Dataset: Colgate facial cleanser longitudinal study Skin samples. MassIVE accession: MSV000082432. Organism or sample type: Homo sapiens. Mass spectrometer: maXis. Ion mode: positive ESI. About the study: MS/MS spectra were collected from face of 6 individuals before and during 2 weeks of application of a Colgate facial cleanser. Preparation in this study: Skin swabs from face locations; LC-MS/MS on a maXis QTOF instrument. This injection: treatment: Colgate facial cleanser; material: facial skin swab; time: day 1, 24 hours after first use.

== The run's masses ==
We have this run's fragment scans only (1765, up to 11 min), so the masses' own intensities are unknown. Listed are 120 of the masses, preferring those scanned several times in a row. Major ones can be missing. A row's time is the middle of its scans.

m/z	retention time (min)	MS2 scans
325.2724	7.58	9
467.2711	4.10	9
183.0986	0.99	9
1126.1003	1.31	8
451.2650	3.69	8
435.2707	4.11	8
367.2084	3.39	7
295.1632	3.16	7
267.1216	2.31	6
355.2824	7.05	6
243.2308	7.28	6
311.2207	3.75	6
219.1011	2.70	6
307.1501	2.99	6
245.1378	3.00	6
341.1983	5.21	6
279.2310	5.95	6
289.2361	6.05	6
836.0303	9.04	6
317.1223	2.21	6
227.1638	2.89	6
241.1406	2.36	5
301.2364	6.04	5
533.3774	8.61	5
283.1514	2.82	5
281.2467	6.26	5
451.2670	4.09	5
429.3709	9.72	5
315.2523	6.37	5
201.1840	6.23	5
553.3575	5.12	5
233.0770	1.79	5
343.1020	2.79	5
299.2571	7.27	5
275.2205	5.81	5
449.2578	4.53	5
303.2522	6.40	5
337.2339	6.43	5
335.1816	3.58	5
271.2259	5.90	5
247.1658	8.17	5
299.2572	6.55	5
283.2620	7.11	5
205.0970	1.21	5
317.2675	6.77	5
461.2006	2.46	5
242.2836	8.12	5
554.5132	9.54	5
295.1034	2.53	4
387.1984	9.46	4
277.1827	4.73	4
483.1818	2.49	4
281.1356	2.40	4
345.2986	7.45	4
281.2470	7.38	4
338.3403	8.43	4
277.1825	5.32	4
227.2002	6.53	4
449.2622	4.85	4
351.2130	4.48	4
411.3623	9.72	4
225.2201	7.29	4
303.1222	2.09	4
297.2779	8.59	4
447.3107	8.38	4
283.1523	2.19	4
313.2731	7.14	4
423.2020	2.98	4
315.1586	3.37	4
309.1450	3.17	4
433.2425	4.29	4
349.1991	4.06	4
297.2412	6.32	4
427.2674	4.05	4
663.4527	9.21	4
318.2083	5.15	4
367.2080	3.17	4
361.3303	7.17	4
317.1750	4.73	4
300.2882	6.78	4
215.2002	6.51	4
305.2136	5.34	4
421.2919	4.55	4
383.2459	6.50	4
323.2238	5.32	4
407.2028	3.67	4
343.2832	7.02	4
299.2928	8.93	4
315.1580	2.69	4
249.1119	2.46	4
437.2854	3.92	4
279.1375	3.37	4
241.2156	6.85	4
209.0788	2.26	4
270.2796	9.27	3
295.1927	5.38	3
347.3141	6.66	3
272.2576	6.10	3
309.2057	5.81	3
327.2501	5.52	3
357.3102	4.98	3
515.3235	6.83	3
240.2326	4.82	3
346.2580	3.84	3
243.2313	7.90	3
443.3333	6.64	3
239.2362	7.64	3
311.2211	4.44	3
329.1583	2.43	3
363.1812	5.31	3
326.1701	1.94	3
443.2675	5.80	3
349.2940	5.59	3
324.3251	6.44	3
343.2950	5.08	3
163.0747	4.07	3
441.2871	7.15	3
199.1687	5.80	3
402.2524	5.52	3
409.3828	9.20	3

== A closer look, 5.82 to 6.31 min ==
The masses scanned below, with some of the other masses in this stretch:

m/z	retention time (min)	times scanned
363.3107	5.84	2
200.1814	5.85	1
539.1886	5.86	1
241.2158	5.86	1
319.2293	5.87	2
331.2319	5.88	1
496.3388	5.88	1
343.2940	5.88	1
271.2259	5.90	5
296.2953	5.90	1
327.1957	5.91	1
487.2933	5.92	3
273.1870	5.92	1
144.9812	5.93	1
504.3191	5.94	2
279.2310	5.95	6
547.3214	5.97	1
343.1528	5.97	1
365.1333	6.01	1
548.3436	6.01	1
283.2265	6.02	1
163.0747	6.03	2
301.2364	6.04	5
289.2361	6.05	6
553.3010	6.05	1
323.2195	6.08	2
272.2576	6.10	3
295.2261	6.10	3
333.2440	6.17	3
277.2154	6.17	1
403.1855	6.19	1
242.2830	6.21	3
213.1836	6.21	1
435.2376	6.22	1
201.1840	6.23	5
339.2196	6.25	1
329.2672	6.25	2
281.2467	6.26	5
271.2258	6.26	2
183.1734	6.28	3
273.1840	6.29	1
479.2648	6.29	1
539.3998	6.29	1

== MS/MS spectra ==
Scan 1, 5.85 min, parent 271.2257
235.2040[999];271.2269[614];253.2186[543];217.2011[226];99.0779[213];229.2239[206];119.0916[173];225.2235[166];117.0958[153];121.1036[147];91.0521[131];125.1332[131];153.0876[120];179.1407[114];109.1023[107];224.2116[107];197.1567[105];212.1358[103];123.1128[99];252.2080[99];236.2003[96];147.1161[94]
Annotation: Ion C16H31O3+, likely [M+H]+ of C16H30O3; structure open.

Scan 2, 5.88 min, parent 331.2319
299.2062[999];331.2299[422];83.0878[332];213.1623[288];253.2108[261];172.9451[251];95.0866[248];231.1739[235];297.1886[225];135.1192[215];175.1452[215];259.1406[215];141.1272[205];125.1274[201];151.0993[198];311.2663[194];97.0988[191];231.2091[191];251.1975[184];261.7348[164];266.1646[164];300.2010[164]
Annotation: Ion formula probably C18H35O3S+. A better scan would help confirm this. Much of the strong signal is not assigned to this ion.

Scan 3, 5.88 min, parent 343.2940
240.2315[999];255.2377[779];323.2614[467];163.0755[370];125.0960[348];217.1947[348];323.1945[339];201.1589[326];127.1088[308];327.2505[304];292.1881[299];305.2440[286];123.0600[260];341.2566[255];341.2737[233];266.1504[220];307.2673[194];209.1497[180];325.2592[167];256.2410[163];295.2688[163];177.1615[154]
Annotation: Ion formula probably C19H39N2O3+. Much of the strong signal is not assigned to this ion.

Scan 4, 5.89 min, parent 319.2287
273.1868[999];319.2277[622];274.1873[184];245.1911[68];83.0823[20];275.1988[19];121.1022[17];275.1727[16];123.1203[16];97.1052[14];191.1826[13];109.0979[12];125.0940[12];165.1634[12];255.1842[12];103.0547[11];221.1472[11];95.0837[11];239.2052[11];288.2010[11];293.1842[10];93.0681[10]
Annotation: Ion formula C20H31O3+; adduct and structure open. A better scan would help confirm this.

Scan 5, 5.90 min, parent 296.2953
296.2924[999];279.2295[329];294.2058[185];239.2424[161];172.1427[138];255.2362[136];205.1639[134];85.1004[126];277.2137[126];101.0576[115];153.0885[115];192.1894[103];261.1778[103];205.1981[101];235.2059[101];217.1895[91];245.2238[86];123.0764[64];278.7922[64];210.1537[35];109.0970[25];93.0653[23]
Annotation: Ion formula probably C19H38NO+. A better scan would help confirm this. Much of the strong signal is not assigned to this ion.

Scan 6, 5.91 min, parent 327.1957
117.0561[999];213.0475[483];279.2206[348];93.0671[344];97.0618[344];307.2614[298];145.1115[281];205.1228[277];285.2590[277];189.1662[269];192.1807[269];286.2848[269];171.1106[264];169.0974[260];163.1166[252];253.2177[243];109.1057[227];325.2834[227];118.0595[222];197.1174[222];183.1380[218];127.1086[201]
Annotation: Ion formula probably C18H31O3S+. A better scan would help confirm this. Much of the strong signal is not assigned to this ion.

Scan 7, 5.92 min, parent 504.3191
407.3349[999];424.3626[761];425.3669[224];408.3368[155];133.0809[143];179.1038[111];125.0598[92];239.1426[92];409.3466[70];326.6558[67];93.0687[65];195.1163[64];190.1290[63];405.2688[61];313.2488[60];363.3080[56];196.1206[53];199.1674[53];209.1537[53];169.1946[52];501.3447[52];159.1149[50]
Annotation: [M+NH4]+ of C22H46O9S; a weak lead is C12-alkyl-5-ethoxy-sulfate, CCCCCCCCCCCCOCCOCCOCCOCCOCCOS(=O)(=O)O or something close to it.

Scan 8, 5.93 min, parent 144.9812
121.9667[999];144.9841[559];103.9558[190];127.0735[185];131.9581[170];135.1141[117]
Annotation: Reads as inorganic or metal-containing ion.

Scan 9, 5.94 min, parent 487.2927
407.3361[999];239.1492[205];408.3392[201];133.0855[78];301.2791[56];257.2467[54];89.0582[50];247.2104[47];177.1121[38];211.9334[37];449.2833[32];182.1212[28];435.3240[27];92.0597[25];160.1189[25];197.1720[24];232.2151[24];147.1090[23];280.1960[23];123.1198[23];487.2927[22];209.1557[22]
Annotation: Comes out with scan 7, and together they fit one molecule, C22H46O9S, as [M+NH4]+ there and [M+H]+ here. [M+H]+ of C22H46O9S; a weak lead is C12-alkyl-5-ethoxy-sulfate, CCCCCCCCCCCCOCCOCCOCCOCCOCCOS(=O)(=O)O or something close to it. Class: Organic sulfuric acids and derivatives. This ion alone may not settle the call.
Peak assignments:
487.2927 = C22H47O9S+ (precursor)
407.3361 = C22H47O6+ loss of SO3
257.2467 = C16H33O2+
247.2104 = C14H31OS+
239.1492 = C10H23O6+
133.0855 = C6H13O3+

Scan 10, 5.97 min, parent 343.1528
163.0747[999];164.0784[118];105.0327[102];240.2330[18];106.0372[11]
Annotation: [M+H]+ of C20H22O5; best candidate, uncertain: Di(propylene glycol) dibenzoate, CC(COCC(C)OC(=O)c1ccccc1)OC(=O)c1ccccc1. Class: Benzene and substituted derivatives.
Peak assignments:
163.0747 = C10H11O2+
105.0327 = C7H5O+
Candidates for C20H22O5 [M+H]+, with the chance of each:
Di(propylene glycol) dibenzoate, CC(COCC(C)OC(=O)c1ccccc1)OC(=O)c1ccccc1: 0.61
2-(2-benzoyloxypropoxy)propyl benzoate, CC(COC(=O)c1ccccc1)OCC(C)OC(=O)c1ccccc1: 0.11
3-(3-benzoyloxypropoxy)propyl benzoate, O=C(OCCCOCCCOC(=O)c1ccccc1)c1ccccc1: 0.10
2-(1-benzoyloxypropan-2-yloxy)propyl benzoate, CC(COC(=O)c1ccccc1)OC(C)COC(=O)c1ccccc1: 0.09
something else: 0.09

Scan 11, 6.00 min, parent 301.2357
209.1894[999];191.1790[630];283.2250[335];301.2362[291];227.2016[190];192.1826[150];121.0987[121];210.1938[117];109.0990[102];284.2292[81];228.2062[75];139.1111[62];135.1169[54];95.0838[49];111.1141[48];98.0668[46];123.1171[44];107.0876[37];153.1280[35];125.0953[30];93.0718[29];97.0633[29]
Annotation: Ion C17H33O4+, likely [M+H]+ of C17H32O4; structure open. Class: Glycerolipids.
Peak assignments:
301.2362 = C17H33O4+ (precursor)
283.2250 = C17H31O3+ loss of H2O
227.2016 = C14H27O2+ loss of C3H6O2
209.1894 = C14H25O+ loss of C3H8O3
191.1790 = C14H23+
139.1111 = C9H15O+
135.1169 = C10H15+
123.1171 = C9H15+

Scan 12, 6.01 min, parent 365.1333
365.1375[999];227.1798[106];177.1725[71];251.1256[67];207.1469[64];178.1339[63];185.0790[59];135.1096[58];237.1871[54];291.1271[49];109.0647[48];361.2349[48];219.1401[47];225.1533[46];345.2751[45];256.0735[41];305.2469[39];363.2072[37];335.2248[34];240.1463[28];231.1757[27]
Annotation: Ion formula probably C20H22NaO5+. This ion alone may not settle the call.

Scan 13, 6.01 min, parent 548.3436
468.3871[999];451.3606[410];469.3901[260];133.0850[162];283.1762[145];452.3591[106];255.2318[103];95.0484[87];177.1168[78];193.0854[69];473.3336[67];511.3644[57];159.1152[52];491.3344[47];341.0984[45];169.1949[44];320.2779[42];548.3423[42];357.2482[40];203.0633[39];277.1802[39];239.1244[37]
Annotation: Ion formula probably C24H54NO10S+.

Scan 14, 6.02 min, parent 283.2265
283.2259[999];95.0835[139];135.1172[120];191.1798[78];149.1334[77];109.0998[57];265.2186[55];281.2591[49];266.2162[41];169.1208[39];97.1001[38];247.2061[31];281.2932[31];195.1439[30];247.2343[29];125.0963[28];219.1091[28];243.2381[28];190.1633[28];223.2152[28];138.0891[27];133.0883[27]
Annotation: Ion formula probably C17H31O3+.

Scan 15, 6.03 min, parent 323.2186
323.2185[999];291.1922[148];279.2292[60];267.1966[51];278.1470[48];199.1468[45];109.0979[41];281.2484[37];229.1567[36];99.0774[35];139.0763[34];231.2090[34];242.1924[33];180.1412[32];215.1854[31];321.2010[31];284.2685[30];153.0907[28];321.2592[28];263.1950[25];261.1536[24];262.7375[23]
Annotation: Elutes with scan 11, and together they fit one molecule, C17H32O4, as [M+H]+ there and [M+Na]+ here. Without that clue: Ion formula probably C19H31O4+. A better scan would help confirm this.

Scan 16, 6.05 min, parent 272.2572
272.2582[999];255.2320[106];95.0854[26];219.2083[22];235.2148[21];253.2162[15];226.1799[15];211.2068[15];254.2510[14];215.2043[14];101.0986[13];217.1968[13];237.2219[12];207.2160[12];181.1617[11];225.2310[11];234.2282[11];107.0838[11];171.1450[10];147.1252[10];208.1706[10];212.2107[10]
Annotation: Ion formula C16H34NO2+; adduct and structure open.

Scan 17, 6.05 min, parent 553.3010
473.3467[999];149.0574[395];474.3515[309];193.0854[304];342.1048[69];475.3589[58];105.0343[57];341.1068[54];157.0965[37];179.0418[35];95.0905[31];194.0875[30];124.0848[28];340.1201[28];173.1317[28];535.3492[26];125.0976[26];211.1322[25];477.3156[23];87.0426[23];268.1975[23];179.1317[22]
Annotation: Ion C24H50NaO10S+, likely [M+Na]+ of C24H50O10S; structure open.
Peak assignments:
473.3467 = C24H50NaO7+ loss of SO3
193.0854 = C11H13O3+
105.0343 = C7H5O+
Candidates for C24H50O10S [M+Na]+, with the chance of each:
CCCCCCCCCCCCOCCOCCOCCOCCOCCOCCOS(=O)(=O)O: 0.51
something else: 0.49

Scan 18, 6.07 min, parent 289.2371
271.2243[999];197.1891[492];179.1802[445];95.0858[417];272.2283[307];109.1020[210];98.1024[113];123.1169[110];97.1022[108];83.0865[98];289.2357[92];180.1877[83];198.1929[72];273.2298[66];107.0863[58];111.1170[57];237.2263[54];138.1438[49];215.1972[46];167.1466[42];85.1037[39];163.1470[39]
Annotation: Tentatively the lipid MG 13:0 (C16H32O4, [M+H]+).
Peak assignments:
289.2357 = C16H33O4+ (precursor)
271.2243 = C16H31O3+ loss of H2O
197.1891 = C13H25O+ loss of C3H8O3
179.1802 = C13H23+
123.1169 = C9H15+
111.1170 = C8H15+
109.1020 = C8H13+
107.0863 = C8H11+
97.1022 = C7H13+
95.0858 = C7H11+
83.0865 = C6H11+

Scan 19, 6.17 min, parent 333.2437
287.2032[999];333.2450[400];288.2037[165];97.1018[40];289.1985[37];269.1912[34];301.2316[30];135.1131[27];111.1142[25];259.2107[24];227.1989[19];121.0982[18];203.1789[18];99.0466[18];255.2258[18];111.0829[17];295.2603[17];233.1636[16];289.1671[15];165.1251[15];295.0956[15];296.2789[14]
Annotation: Ion C18H37O3S+, likely [M+H]+ of C18H36O3S; structure open.
Peak assignments:
333.2450 = C18H37O3S+ (precursor)
287.2032 = C16H31O2S+ loss of C2H6O
97.1018 = C7H13+

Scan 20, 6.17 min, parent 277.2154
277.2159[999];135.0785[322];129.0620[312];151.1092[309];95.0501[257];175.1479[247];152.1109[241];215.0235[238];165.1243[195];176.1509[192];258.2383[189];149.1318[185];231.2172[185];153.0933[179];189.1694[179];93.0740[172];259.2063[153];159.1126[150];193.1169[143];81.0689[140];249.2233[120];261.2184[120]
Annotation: Ion C18H29O2+, likely [M+H]+ of C18H28O2; structure open. Much of the strong signal is not assigned to this ion.

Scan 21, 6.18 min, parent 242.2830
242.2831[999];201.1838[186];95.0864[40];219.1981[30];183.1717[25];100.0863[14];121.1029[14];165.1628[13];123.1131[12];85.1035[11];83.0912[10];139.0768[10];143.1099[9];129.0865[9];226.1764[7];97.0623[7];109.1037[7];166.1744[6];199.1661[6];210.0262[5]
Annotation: Ion formula probably C16H36N+. A better scan would help confirm this.

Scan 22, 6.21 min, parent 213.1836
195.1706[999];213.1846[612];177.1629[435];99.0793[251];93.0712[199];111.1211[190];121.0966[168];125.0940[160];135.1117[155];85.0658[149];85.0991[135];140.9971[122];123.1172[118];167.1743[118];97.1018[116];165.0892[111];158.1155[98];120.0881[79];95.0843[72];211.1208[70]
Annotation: Ion C13H25O2+, likely [M+H]+ of C13H24O2; structure open.

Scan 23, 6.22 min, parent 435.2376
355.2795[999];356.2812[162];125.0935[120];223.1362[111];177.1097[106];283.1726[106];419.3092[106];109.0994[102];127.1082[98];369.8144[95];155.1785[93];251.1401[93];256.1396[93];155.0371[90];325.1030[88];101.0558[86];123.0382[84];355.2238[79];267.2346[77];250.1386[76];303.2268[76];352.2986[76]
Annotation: Ion formula probably C19H40NaO7S+.
Peak assignments:
355.2795 = C19H40NaO4+ loss of SO3
223.1362 = C10H23O3S+
155.1785 = C11H23+
155.0371 = C4H11O4S+
125.0935 = C6H14NaO+
Candidates for C19H40O7S [M+Na]+, with the chance of each:
2-[2-(2-tridecoxyethoxy)ethoxy]ethyl hydrogen sulfate, CCCCCCCCCCCCCOCCOCCOCCOS(=O)(=O)O: 0.38
something else: 0.62

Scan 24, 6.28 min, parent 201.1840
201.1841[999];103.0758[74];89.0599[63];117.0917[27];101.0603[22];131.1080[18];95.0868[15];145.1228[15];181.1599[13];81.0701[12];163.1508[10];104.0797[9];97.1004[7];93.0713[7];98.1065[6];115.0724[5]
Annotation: Ion C12H25O2+, likely [M+H]+ of C12H24O2; structure open. Class: Fatty Acyls.
Peak assignments:
201.1841 = C12H25O2+ (precursor)
145.1228 = C8H17O2+ loss of C4H8
117.0917 = C6H13O2+ loss of C6H12
103.0758 = C5H11O2+ loss of C7H14
101.0603 = C5H9O2+
97.1004 = C7H13+
81.0701 = C6H9+

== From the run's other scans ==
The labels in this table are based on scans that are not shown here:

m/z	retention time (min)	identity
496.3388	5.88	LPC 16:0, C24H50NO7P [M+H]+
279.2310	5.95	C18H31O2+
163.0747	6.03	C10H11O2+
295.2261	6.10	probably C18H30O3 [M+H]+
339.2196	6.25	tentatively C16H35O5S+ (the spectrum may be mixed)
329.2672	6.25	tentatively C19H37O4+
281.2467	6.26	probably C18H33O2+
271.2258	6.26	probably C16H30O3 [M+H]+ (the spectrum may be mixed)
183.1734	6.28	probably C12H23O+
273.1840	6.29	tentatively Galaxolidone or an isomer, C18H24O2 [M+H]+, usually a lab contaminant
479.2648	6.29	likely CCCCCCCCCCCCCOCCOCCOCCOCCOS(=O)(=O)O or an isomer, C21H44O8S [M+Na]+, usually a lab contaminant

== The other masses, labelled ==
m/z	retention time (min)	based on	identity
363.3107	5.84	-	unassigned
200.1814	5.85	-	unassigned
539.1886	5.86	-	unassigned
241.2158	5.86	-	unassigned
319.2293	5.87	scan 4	probably C20H31O3+
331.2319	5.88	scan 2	tentatively C18H35O3S+ (the spectrum may be mixed)
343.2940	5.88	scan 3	tentatively C19H39N2O3+ (the spectrum may be mixed)
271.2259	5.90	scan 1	probably C16H30O3 [M+H]+
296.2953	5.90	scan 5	tentatively C19H38NO+ (the spectrum may be mixed)
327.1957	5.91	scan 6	tentatively C18H31O3S+ (the spectrum may be mixed)
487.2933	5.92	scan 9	tentatively C12-alkyl-5-ethoxy-sulfate or an isomer, C22H46O9S [M+H]+, usually a lab contaminant
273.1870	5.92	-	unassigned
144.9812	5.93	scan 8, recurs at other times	probably an inorganic or metal-containing ion (perhaps background, or a peak's tail)
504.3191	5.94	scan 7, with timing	probably [M+NH4]+ of the molecule that gives 487.2933 (tentatively C12-alkyl-5-ethoxy-sulfate or an isomer), usually a lab contaminant
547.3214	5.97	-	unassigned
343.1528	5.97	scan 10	tentatively Di(propylene glycol) dibenzoate, C20H22O5 [M+H]+, usually a lab contaminant
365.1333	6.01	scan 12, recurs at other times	tentatively C20H22NaO5+ (perhaps background, or a peak's tail)
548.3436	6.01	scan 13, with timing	probably [M+NH4]+ of the molecule that gives 553.3010 (C24H50O10S)
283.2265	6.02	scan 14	tentatively C17H31O3+
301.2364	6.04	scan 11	probably C17H32O4 [M+H]+
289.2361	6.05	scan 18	tentatively MG 13:0, C16H32O4 [M+H]+, often an added standard
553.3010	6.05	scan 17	probably C24H50O10S [M+Na]+
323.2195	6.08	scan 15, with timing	tentatively C19H31O4+, though it may just be [M+Na]+ of the molecule that gives 301.2364 (C17H32O4)
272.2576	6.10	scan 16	probably C16H34NO2+
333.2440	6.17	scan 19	probably C18H36O3S [M+H]+
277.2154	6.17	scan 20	probably C18H28O2 [M+H]+ (the spectrum may be mixed)
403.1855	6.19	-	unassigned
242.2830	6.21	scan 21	tentatively C16H36N+
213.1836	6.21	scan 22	probably C13H24O2 [M+H]+
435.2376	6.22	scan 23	tentatively C19H40NaO7S+
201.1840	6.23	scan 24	probably C12H24O2 [M+H]+
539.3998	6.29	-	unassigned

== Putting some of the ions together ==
- At 5.92 min, 2 masses probably come from one molecule, tentatively C12-alkyl-5-ethoxy-sulfate or an isomer (C22H46O9S), usually a lab contaminant: 487.2933 [M+H]+ and 504.3191 [M+NH4]+.
- At 6.05 min, 2 masses probably come from one molecule, C24H50O10S: 553.3010 [M+Na]+ and 548.3436 [M+NH4]+.